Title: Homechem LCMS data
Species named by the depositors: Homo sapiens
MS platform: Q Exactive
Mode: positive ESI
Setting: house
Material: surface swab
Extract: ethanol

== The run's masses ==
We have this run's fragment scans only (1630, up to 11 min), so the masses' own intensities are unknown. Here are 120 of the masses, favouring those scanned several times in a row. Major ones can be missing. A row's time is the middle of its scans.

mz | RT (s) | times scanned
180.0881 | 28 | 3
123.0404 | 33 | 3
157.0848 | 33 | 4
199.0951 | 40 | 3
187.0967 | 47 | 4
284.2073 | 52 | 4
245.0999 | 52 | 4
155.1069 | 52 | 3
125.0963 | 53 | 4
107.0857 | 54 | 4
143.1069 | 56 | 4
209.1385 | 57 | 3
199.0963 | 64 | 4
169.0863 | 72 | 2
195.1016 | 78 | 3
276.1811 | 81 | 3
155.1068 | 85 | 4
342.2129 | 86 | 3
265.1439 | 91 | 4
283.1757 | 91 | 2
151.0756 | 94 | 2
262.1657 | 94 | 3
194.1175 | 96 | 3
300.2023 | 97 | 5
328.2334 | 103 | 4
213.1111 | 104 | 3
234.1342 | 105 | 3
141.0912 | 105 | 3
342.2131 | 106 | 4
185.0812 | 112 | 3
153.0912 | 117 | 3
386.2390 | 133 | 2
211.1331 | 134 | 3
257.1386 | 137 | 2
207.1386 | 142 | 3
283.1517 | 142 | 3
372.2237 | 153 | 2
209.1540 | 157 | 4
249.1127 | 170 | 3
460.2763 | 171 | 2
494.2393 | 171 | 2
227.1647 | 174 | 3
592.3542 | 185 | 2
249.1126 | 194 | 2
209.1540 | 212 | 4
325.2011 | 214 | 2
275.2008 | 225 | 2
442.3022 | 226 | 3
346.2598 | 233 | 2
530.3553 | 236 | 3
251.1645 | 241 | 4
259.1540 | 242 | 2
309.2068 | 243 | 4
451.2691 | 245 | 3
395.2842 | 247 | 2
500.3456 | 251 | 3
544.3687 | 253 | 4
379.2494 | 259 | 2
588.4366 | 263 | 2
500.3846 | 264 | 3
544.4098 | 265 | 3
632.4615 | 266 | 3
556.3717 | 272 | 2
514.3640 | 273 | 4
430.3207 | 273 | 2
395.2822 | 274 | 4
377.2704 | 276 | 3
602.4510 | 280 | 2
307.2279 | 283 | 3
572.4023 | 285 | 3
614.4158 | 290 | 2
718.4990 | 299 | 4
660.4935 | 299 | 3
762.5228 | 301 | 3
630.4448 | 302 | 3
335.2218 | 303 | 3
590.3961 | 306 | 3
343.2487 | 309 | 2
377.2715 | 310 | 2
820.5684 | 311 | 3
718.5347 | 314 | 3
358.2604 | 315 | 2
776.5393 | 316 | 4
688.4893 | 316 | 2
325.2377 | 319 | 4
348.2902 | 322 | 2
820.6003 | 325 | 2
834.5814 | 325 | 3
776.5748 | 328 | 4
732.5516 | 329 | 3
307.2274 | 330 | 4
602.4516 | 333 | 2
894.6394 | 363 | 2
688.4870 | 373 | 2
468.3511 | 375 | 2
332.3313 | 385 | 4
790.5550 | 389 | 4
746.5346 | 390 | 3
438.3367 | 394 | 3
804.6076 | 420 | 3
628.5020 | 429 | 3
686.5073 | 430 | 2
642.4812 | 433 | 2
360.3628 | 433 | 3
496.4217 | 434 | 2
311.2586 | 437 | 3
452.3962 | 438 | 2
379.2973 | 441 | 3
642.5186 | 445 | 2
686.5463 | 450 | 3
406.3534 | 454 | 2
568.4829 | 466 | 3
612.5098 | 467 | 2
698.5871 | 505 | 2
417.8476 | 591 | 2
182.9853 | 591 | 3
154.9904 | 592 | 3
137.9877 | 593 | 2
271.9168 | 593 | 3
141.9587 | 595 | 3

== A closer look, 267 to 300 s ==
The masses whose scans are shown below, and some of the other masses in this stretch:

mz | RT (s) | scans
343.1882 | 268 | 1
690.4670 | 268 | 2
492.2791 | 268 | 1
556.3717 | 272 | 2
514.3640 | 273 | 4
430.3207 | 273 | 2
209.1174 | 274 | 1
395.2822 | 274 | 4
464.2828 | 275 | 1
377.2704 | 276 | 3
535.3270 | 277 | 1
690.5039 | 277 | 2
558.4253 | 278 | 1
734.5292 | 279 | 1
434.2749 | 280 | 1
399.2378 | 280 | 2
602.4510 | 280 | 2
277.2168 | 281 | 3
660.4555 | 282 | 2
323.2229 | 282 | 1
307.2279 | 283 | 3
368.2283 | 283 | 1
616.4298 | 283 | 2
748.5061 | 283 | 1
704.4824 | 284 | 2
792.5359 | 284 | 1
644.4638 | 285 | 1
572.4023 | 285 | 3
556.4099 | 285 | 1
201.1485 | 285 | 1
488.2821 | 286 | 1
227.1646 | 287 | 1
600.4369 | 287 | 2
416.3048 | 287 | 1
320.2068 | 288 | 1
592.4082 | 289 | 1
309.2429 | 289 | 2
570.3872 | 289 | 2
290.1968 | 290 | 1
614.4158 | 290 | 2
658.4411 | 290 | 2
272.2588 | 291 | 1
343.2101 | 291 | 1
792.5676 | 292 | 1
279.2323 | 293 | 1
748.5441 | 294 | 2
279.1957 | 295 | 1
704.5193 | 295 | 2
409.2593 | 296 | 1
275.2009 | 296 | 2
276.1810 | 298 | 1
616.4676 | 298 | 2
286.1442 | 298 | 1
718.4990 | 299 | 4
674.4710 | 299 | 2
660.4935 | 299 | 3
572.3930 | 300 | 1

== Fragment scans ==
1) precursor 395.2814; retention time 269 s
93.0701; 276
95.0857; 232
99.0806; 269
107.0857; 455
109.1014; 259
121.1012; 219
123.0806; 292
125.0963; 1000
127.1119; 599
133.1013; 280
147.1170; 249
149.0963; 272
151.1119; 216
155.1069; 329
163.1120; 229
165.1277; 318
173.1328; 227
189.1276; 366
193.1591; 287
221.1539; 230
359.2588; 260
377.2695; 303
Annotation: The ion is C23H39O5+. Estimated probability 0.98.
Annotated peaks:
93.0701 C7H9+
95.0857 C7H11+
99.0806 C6H11O+
107.0857 C8H11+
109.1014 C8H13+
121.1012 C9H13+
123.0806 C8H11O+
125.0963 C8H13O+
127.1119 C8H15O+
147.1170 C11H15+
149.0963 C10H13O+
151.1119 C10H15O+
155.1069 C9H15O2+
163.1120 C11H15O+
165.1277 C11H17O+
173.1328 C13H17+
189.1276 C13H17O+
193.1591 C13H21O+
221.1539 C14H21O2+
359.2588 C23H35O3+
377.2695 C23H37O4+

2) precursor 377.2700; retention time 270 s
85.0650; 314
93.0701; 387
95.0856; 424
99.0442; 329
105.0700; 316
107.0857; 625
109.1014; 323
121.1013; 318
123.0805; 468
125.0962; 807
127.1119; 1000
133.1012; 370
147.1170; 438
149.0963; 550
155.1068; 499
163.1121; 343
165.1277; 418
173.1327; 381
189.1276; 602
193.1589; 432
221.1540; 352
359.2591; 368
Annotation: Level 4: C23H37O4+.
Annotated peaks:
85.0650 C5H9O+
93.0701 C7H9+
95.0856 C7H11+
99.0442 C5H7O2+
105.0700 C8H9+
107.0857 C8H11+
109.1014 C8H13+
121.1013 C9H13+
123.0805 C8H11O+
125.0962 C8H13O+
127.1119 C8H15O+
147.1170 C11H15+
149.0963 C10H13O+
155.1068 C9H15O2+
163.1121 C11H15O+
165.1277 C11H17O+
173.1327 C13H17+
189.1276 C13H17O+
193.1589 C13H21O+
221.1540 C14H21O2+
359.2591 C23H35O3+

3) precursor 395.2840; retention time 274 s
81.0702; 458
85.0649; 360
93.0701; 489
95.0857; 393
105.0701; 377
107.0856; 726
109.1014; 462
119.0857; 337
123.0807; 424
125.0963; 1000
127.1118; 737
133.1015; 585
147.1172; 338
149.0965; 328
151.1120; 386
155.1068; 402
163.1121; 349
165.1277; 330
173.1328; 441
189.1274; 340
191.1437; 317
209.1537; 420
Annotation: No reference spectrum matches. Ranked ion formulas (unconfirmed): C20H43O5S+ 0.24. By mass alone: 173.1328 C13H17+, 165.1277 C11H17O+, 163.1121 C11H15O+, 155.1068 C9H15O2+, 151.1120 C10H15O+, 149.0965 C10H13O+, 147.1172 C11H15+, 127.1118 C8H15O+, 125.0963 C8H13O+, 123.0807 C8H11O+, 119.0857 C9H11+, 109.1014 C8H13+, 107.0856 C8H11+, 105.0701 C8H9+, 95.0857 C7H11+, 93.0701 C7H9+, 85.0649 C5H9O+, 81.0702 C6H9+.

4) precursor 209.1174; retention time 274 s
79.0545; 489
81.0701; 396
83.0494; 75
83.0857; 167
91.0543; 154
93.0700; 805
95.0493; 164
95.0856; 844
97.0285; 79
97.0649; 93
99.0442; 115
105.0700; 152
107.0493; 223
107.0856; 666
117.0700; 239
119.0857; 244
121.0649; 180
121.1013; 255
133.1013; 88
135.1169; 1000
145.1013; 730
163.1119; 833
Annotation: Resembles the [M+H]+ spectrum of Dihydroactinidiolide (CC1(C)CCCC2(C)OC(=O)C=C12, m/z 181.1223); the precursor differs by +CO. Formula C12H16O3, [M+H]+. The scaffold is a hypothesis.
Annotated peaks:
79.0545 C6H7+
81.0701 C6H9+
83.0494 C5H7O+
91.0543 C7H7+
93.0700 C7H9+
95.0493 C6H7O+
95.0856 C7H11+
97.0285 C5H5O2+
97.0649 C6H9O+
105.0700 C8H9+
107.0493 C7H7O+
107.0856 C8H11+
117.0700 C9H9+
119.0857 C9H11+
121.0649 C8H9O+
121.1013 C9H13+
135.1169 C10H15+
145.1013 C11H13+
163.1119 C11H15O+

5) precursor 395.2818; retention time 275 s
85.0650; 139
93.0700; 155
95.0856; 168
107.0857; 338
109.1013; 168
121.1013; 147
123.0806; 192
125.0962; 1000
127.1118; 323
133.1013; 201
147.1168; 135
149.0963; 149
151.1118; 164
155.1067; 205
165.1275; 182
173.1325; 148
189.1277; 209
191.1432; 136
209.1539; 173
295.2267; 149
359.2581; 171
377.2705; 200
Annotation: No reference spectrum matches. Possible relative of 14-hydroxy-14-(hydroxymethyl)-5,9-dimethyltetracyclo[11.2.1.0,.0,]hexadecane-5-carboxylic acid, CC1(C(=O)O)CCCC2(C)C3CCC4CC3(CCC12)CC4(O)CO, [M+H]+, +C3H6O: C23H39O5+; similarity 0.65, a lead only. Ranked ion formulas (unconfirmed): C24H35N4O+ 0.13. Losses from the precursor: H2O to 377.2705. By mass alone: 173.1325 C13H17+, 165.1275 C11H17O+, 155.1067 C9H15O2+, 151.1118 C10H15O+, 149.0963 C10H13O+, 147.1168 C11H15+, 127.1118 C8H15O+, 125.0962 C8H13O+, 123.0806 C8H11O+, 121.1013 C9H13+, 109.1013 C8H13+, 107.0857 C8H11+, 95.0856 C7H11+, 93.0700 C7H9+, 85.0650 C5H9O+.

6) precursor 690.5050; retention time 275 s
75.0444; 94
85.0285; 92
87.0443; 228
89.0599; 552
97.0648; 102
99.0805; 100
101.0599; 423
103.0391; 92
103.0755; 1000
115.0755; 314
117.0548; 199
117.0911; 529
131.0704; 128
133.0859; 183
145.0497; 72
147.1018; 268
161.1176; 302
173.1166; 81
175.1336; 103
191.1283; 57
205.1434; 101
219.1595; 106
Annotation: Ion C33H72NO13+, likely [M+NH4]+ of C33H68O13; structure open. Estimated probability 0.75.
Annotated peaks:
75.0444 C3H7O2+
85.0285 C4H5O2+
87.0443 C4H7O2+
89.0599 C4H9O2+
97.0648 C6H9O+
99.0805 C6H11O+
101.0599 C5H9O2+
103.0391 C4H7O3+
103.0755 C5H11O2+
115.0755 C6H11O2+
117.0548 C5H9O3+
117.0911 C6H13O2+
131.0704 C6H11O3+
145.0497 C6H9O4+
147.1018 C7H15O3+
161.1176 C8H17O3+
173.1166 C9H17O3+
175.1336 C9H19O3+
191.1283 C9H19O4+
205.1434 C10H21O4+
219.1595 C11H23O4+

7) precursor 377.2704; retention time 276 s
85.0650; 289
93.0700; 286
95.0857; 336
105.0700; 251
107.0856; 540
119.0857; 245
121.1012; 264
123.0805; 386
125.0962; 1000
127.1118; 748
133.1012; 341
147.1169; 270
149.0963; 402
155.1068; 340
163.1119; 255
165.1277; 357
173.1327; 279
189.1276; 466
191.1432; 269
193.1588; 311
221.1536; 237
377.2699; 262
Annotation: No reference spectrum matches. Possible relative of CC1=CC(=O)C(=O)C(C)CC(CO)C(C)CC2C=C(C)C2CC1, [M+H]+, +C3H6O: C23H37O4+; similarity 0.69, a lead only. Ranked ion formulas (unconfirmed): C23H37O4+ 0.88. Assuming C23H37O4+: fragments: 221.1536 C14H21O2+, 193.1588 C13H21O+, 191.1432 C13H19O+, 189.1276 C13H17O+, 173.1327 C13H17+, 165.1277 C11H17O+, 163.1119 C11H15O+, 155.1068 C9H15O2+, 149.0963 C10H13O+, 147.1169 C11H15+, 127.1118 C8H15O+, 125.0962 C8H13O+, 123.0805 C8H11O+, 121.1012 C9H13+, 119.0857 C9H11+, 107.0856 C8H11+, 105.0700 C8H9+, 95.0857 C7H11+, 93.0700 C7H9+, 85.0650 C5H9O+.

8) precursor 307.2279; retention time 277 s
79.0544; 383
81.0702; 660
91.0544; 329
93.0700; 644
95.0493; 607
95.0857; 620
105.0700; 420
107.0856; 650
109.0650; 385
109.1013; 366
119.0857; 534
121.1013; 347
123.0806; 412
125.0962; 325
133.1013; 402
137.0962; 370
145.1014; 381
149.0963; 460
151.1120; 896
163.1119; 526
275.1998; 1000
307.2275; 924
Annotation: The ion is C19H31O3+. Estimated probability 1.00.
Annotated peaks:
79.0544 C6H7+
81.0702 C6H9+
91.0544 C7H7+
93.0700 C7H9+
95.0493 C6H7O+
95.0857 C7H11+
105.0700 C8H9+
107.0856 C8H11+
109.0650 C7H9O+
109.1013 C8H13+
119.0857 C9H11+
121.1013 C9H13+
123.0806 C8H11O+
125.0962 C8H13O+
137.0962 C9H13O+
145.1014 C11H13+
149.0963 C10H13O+
151.1120 C10H15O+
163.1119 C11H15O+
307.2275 C19H31O3+ (precursor)

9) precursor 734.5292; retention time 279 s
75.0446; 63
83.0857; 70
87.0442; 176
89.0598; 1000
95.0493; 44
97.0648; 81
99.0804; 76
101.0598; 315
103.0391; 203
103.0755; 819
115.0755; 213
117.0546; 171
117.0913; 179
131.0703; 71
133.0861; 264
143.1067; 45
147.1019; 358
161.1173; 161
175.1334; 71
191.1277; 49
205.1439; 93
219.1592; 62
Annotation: Tentative composition C35H76NO14+. Estimated probability 0.65.
Annotated peaks:
75.0446 C3H7O2+
83.0857 C6H11+
87.0442 C4H7O2+
89.0598 C4H9O2+
95.0493 C6H7O+
97.0648 C6H9O+
99.0804 C6H11O+
101.0598 C5H9O2+
103.0391 C4H7O3+
103.0755 C5H11O2+
115.0755 C6H11O2+
117.0546 C5H9O3+
117.0913 C6H13O2+
131.0703 C6H11O3+
143.1067 C8H15O2+
147.1019 C7H15O3+
161.1173 C8H17O3+
175.1334 C9H19O3+
191.1277 C9H19O4+
205.1439 C10H21O4+
219.1592 C11H23O4+

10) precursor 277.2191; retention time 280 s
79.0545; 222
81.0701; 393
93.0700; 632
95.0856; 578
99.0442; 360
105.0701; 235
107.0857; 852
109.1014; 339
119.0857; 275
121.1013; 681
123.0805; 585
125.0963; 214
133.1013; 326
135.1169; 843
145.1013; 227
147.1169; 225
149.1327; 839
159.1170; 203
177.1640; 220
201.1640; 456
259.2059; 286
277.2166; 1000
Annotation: Tentative composition C18H29O2+. Estimated probability 0.80.
Annotated peaks:
79.0545 C6H7+
81.0701 C6H9+
93.0700 C7H9+
95.0856 C7H11+
99.0442 C5H7O2+
105.0701 C8H9+
107.0857 C8H11+
109.1014 C8H13+
119.0857 C9H11+
121.1013 C9H13+
123.0805 C8H11O+
125.0963 C8H13O+
135.1169 C10H15+
145.1013 C11H13+
147.1169 C11H15+
149.1327 C11H17+
159.1170 C12H15+
177.1640 C13H21+
201.1640 C15H21+
259.2059 C18H27O+
277.2166 C18H29O2+ (precursor)

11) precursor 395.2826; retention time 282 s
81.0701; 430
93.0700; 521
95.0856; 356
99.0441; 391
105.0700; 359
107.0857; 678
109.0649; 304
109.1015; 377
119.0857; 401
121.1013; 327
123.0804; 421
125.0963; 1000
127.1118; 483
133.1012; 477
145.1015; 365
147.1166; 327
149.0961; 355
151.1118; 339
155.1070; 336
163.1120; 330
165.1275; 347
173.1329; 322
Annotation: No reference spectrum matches. Ranked ion formulas (unconfirmed): C20H43O5S+ 0.13. By mass alone: 173.1329 C13H17+, 165.1275 C11H17O+, 163.1120 C11H15O+, 155.1070 C9H15O2+, 151.1118 C10H15O+, 149.0961 C10H13O+, 147.1166 C11H15+, 145.1015 C11H13+, 127.1118 C8H15O+, 125.0963 C8H13O+, 123.0804 C8H11O+, 121.1013 C9H13+, 119.0857 C9H11+, 109.1015 C8H13+, 109.0649 C7H9O+, 107.0857 C8H11+, 105.0700 C8H9+, 99.0441 C5H7O2+, 95.0856 C7H11+, 93.0700 C7H9+, 81.0701 C6H9+.

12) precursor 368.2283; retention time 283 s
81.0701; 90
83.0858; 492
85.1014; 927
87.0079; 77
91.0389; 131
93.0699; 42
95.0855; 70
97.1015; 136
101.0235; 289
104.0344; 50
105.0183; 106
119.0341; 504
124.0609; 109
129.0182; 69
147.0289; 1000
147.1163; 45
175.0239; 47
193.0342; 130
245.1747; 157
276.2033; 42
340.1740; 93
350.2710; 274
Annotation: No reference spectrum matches. Formula: undetermined. By mass alone: 147.0289 C5H7O5+, 119.0341 C4H7O4+, 105.0183 C3H5O4+, 101.0235 C4H5O3+, 97.1015 C7H13+, 95.0855 C7H11+, 91.0389 C3H7O3+, 87.0079 C3H3O3+, 85.1014 C6H13+, 83.0858 C6H11+, 81.0701 C6H9+.

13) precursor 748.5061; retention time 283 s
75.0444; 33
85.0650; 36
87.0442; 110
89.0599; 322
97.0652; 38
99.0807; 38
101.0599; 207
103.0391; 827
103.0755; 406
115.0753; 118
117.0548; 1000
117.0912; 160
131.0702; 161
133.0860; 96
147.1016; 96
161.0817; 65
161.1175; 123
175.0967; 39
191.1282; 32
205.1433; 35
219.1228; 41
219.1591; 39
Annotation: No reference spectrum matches. Ranked ion formulas (unconfirmed): C35H74NO15+ 0.29. By mass alone: 161.1175 C8H17O3+, 147.1016 C7H15O3+, 131.0702 C6H11O3+, 117.0912 C6H13O2+, 117.0548 C5H9O3+, 115.0753 C6H11O2+, 103.0755 C5H11O2+, 103.0391 C4H7O3+, 101.0599 C5H9O2+, 89.0599 C4H9O2+, 87.0442 C4H7O2+. Often a marker: 89.0599 (polyethylene glycol unit); isomers are possible.

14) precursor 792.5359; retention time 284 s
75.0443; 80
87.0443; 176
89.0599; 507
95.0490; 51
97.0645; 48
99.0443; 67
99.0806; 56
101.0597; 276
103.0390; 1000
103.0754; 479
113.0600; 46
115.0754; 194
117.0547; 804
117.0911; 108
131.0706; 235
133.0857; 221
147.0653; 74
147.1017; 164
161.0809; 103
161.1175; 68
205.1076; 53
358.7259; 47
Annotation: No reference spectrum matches. Formula: undetermined. By mass alone: 161.1175 C8H17O3+, 147.1017 C7H15O3+, 147.0653 C6H11O4+, 131.0706 C6H11O3+, 117.0911 C6H13O2+, 117.0547 C5H9O3+, 115.0754 C6H11O2+, 103.0754 C5H11O2+, 103.0390 C4H7O3+, 101.0597 C5H9O2+, 99.0806 C6H11O+, 99.0443 C5H7O2+, 95.0490 C6H7O+, 89.0599 C4H9O2+, 87.0443 C4H7O2+, 75.0443 C3H7O2+. Often a marker: 89.0599 (polyethylene glycol unit); isomers are possible.

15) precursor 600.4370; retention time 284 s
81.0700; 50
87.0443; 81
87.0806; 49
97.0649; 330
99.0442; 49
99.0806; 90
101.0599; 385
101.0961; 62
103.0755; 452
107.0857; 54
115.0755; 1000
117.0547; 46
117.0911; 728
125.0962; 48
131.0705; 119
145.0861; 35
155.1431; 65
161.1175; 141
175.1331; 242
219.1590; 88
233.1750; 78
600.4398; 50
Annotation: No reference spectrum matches. Formula: undetermined. By mass alone: 161.1175 C8H17O3+, 155.1431 C10H19O+, 131.0705 C6H11O3+, 117.0911 C6H13O2+, 115.0755 C6H11O2+, 107.0857 C8H11+, 103.0755 C5H11O2+, 101.0961 C6H13O+, 101.0599 C5H9O2+, 99.0806 C6H11O+, 97.0649 C6H9O+, 87.0443 C4H7O2+.

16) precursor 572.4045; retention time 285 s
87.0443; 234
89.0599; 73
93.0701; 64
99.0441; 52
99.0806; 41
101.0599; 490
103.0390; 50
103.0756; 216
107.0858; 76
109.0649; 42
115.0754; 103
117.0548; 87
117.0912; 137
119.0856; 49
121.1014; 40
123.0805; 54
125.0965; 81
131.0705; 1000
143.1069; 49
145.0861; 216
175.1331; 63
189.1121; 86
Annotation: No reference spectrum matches. Formula: undetermined. By mass alone: 145.0861 C7H13O3+, 131.0705 C6H11O3+, 125.0965 C8H13O+, 123.0805 C8H11O+, 117.0912 C6H13O2+, 117.0548 C5H9O3+, 115.0754 C6H11O2+, 107.0858 C8H11+, 103.0756 C5H11O2+, 103.0390 C4H7O3+, 101.0599 C5H9O2+, 99.0441 C5H7O2+, 93.0701 C7H9+, 89.0599 C4H9O2+, 87.0443 C4H7O2+.

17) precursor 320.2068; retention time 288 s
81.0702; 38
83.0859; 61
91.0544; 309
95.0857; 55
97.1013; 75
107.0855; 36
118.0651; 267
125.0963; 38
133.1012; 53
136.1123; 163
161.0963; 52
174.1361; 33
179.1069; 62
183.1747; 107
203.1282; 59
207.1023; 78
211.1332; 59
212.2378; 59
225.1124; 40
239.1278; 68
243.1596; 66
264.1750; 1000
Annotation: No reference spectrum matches. Formula: undetermined. By mass alone: 118.0651 C8H8N+, 97.1013 C7H13+, 95.0857 C7H11+, 91.0544 C7H7+, 83.0859 C6H11+. Often a marker: 91.0544 (benzyl or tropylium); isomers are possible.

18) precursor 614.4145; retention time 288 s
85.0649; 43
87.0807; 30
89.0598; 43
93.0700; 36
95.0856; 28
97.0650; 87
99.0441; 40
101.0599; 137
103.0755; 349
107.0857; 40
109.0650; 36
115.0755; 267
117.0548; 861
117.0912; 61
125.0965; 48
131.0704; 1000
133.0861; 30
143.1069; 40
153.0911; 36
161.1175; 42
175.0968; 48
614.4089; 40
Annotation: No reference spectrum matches. Formula: undetermined. By mass alone: 131.0704 C6H11O3+, 117.0912 C6H13O2+, 117.0548 C5H9O3+, 115.0755 C6H11O2+, 103.0755 C5H11O2+, 101.0599 C5H9O2+, 97.0650 C6H9O+.

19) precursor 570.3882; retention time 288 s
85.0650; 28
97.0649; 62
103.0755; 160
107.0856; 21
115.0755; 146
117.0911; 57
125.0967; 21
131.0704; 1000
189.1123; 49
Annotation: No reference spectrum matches. Formula: undetermined. By mass alone: 131.0704 C6H11O3+, 117.0911 C6H13O2+, 115.0755 C6H11O2+, 103.0755 C5H11O2+, 97.0649 C6H9O+.

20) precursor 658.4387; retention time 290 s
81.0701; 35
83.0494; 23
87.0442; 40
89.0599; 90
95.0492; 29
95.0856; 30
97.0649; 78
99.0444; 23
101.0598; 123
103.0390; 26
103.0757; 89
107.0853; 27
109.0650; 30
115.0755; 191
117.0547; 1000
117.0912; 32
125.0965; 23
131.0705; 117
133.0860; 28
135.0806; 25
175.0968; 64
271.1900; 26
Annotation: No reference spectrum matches. Ranked ion formulas (unconfirmed): C31H64NO13+ 0.85. The first would be C31H60O13 as [M+NH4]+. Assuming C31H64NO13+: peaks explained: 175.0968 C8H15O4+, 131.0705 C6H11O3+, 117.0547 C5H9O3+, 115.0755 C6H11O2+, 103.0757 C5H11O2+, 101.0598 C5H9O2+, 97.0649 C6H9O+, 89.0599 C4H9O2+, 87.0442 C4H7O2+.

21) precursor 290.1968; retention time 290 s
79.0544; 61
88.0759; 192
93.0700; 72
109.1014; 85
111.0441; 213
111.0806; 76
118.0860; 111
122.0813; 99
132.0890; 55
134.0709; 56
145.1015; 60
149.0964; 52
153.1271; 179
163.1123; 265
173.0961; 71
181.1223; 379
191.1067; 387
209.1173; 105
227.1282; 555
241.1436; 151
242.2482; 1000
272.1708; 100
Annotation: Ion C14H28NO5+, likely [M+NH4]+ of C14H24O5; structure open. Estimated probability 0.91.
Annotated peaks:
79.0544 C6H7+
93.0700 C7H9+
109.1014 C8H13+
111.0441 C6H7O2+
111.0806 C7H11O+
145.1015 C11H13+
149.0964 C10H13O+
153.1271 C10H17O+
163.1123 C11H15O+
173.0961 C12H13O+
181.1223 C11H17O2+
191.1067 C12H15O2+
209.1173 C12H17O3+
227.1282 C12H19O4+
241.1436 C13H21O4+

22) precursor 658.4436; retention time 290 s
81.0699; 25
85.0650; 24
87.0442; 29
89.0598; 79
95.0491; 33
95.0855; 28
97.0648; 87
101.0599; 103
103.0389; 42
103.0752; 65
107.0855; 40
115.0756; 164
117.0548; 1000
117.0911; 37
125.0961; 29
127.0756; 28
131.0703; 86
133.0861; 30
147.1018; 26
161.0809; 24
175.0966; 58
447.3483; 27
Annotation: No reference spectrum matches. Ranked ion formulas (unconfirmed): C37H60N3O7+ 0.33; C35H65NO8P+ 0.17. By mass alone: 131.0703 C6H11O3+, 117.0548 C5H9O3+, 115.0756 C6H11O2+, 103.0752 C5H11O2+, 101.0599 C5H9O2+, 97.0648 C6H9O+, 89.0598 C4H9O2+.

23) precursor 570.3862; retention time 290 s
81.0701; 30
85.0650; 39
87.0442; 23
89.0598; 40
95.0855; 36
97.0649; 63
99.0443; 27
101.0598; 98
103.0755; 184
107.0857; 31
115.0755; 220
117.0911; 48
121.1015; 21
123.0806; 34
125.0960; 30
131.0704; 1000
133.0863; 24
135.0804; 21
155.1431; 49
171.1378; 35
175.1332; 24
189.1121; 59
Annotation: Tentative composition C27H56NO11+. Another ion of the same compound would help confirm this. Estimated probability 0.74.
Annotated peaks:
89.0598 C4H9O2+
97.0649 C6H9O+
101.0598 C5H9O2+
103.0755 C5H11O2+
115.0755 C6H11O2+
117.0911 C6H13O2+
131.0704 C6H11O3+
155.1431 C10H19O+
189.1121 C9H17O4+

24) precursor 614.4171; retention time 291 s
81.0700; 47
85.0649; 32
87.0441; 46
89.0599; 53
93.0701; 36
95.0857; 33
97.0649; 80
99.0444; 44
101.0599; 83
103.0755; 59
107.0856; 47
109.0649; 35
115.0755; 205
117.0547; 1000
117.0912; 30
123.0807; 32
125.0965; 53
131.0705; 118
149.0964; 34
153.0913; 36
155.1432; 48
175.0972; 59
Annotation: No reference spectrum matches. Ranked ion formulas (unconfirmed): C35H56N3O6+ 0.36. By mass alone: 131.0705 C6H11O3+, 125.0965 C8H13O+, 117.0547 C5H9O3+, 115.0755 C6H11O2+, 103.0755 C5H11O2+, 101.0599 C5H9O2+, 97.0649 C6H9O+, 89.0599 C4H9O2+.

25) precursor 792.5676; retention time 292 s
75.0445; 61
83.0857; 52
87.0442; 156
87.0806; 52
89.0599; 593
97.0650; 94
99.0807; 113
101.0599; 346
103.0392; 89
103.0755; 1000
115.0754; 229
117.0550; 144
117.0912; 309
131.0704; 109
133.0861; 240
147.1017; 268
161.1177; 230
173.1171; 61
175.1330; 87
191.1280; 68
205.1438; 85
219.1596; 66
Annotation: Tentative composition C38H82NO15+. Estimated probability 0.53.
Annotated peaks:
75.0445 C3H7O2+
83.0857 C6H11+
87.0442 C4H7O2+
87.0806 C5H11O+
89.0599 C4H9O2+
97.0650 C6H9O+
99.0807 C6H11O+
101.0599 C5H9O2+
103.0392 C4H7O3+
103.0755 C5H11O2+
115.0754 C6H11O2+
117.0550 C5H9O3+
117.0912 C6H13O2+
131.0704 C6H11O3+
147.1017 C7H15O3+
161.1177 C8H17O3+
173.1171 C9H17O3+
175.1330 C9H19O3+
191.1280 C9H19O4+
205.1438 C10H21O4+
219.1596 C11H23O4+

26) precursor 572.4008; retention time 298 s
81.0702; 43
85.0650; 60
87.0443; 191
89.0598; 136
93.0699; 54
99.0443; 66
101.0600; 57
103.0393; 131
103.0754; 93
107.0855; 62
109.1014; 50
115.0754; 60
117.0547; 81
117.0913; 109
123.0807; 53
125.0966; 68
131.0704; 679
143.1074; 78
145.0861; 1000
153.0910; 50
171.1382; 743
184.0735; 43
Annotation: Tentative composition C27H58NO11+. A better scan would help confirm this. Estimated probability 0.74.
Annotated peaks:
81.0702 C6H9+
85.0650 C5H9O+
87.0443 C4H7O2+
89.0598 C4H9O2+
93.0699 C7H9+
99.0443 C5H7O2+
101.0600 C5H9O2+
103.0393 C4H7O3+
103.0754 C5H11O2+
107.0855 C8H11+
109.1014 C8H13+
115.0754 C6H11O2+
117.0547 C5H9O3+
117.0913 C6H13O2+
123.0807 C8H11O+
125.0966 C8H13O+
131.0704 C6H11O3+
143.1074 C8H15O2+
145.0861 C7H13O3+
153.0910 C9H13O2+
171.1382 C10H19O2+

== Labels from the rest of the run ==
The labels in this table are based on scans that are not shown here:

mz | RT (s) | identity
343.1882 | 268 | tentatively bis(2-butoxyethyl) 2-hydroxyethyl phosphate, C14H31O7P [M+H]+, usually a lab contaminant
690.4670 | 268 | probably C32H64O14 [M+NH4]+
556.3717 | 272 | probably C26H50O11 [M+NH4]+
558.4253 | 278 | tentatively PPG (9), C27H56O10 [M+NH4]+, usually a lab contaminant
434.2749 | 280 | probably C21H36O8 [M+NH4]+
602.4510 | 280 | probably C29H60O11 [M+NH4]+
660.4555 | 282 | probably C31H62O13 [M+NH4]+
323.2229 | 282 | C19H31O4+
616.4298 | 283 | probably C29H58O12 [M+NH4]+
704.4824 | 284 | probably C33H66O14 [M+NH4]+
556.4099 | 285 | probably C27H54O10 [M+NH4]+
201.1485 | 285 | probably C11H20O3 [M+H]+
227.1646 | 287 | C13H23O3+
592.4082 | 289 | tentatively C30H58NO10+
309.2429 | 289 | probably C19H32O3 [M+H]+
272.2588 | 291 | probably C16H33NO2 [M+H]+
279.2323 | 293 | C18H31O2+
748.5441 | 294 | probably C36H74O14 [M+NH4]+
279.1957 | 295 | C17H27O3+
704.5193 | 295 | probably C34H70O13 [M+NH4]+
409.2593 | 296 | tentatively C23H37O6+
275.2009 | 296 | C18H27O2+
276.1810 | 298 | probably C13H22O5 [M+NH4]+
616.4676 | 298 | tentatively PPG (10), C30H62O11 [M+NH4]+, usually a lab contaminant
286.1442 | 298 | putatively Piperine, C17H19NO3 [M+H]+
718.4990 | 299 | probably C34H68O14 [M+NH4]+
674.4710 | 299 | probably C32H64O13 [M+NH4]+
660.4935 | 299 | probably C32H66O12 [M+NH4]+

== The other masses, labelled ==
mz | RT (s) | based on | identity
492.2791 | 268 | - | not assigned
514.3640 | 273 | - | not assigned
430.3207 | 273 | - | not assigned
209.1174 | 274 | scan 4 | probably C12H16O3 [M+H]+
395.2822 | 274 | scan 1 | C23H39O5+
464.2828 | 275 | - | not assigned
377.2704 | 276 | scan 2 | C23H37O4+
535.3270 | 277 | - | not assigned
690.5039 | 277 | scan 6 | probably C33H68O13 [M+NH4]+
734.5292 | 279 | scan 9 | tentatively C35H76NO14+
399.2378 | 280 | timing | probably [M+H-H2O]+ of the molecule that gives 434.2749 (C21H36O8)
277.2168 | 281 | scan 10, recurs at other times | tentatively C18H29O2+ (perhaps background, or a peak's tail)
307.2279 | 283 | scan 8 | C19H31O3+
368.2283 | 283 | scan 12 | not assigned
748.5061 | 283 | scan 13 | not assigned
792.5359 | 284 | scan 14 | not assigned
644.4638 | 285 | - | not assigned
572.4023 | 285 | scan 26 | tentatively C27H58NO11+
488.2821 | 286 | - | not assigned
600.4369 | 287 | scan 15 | not assigned
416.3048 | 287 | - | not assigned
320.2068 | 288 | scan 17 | not assigned
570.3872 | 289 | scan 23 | tentatively C27H56NO11+
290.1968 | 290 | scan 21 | probably C14H24O5 [M+NH4]+
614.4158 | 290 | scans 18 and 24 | not assigned
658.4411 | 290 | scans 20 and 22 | not assigned
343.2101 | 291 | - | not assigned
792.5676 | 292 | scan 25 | tentatively C38H82NO15+
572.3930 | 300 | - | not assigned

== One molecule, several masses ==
- At 280 s, 2 masses probably come from one molecule, C21H36O8: 434.2749 [M+NH4]+ and 399.2378 [M+H-H2O]+.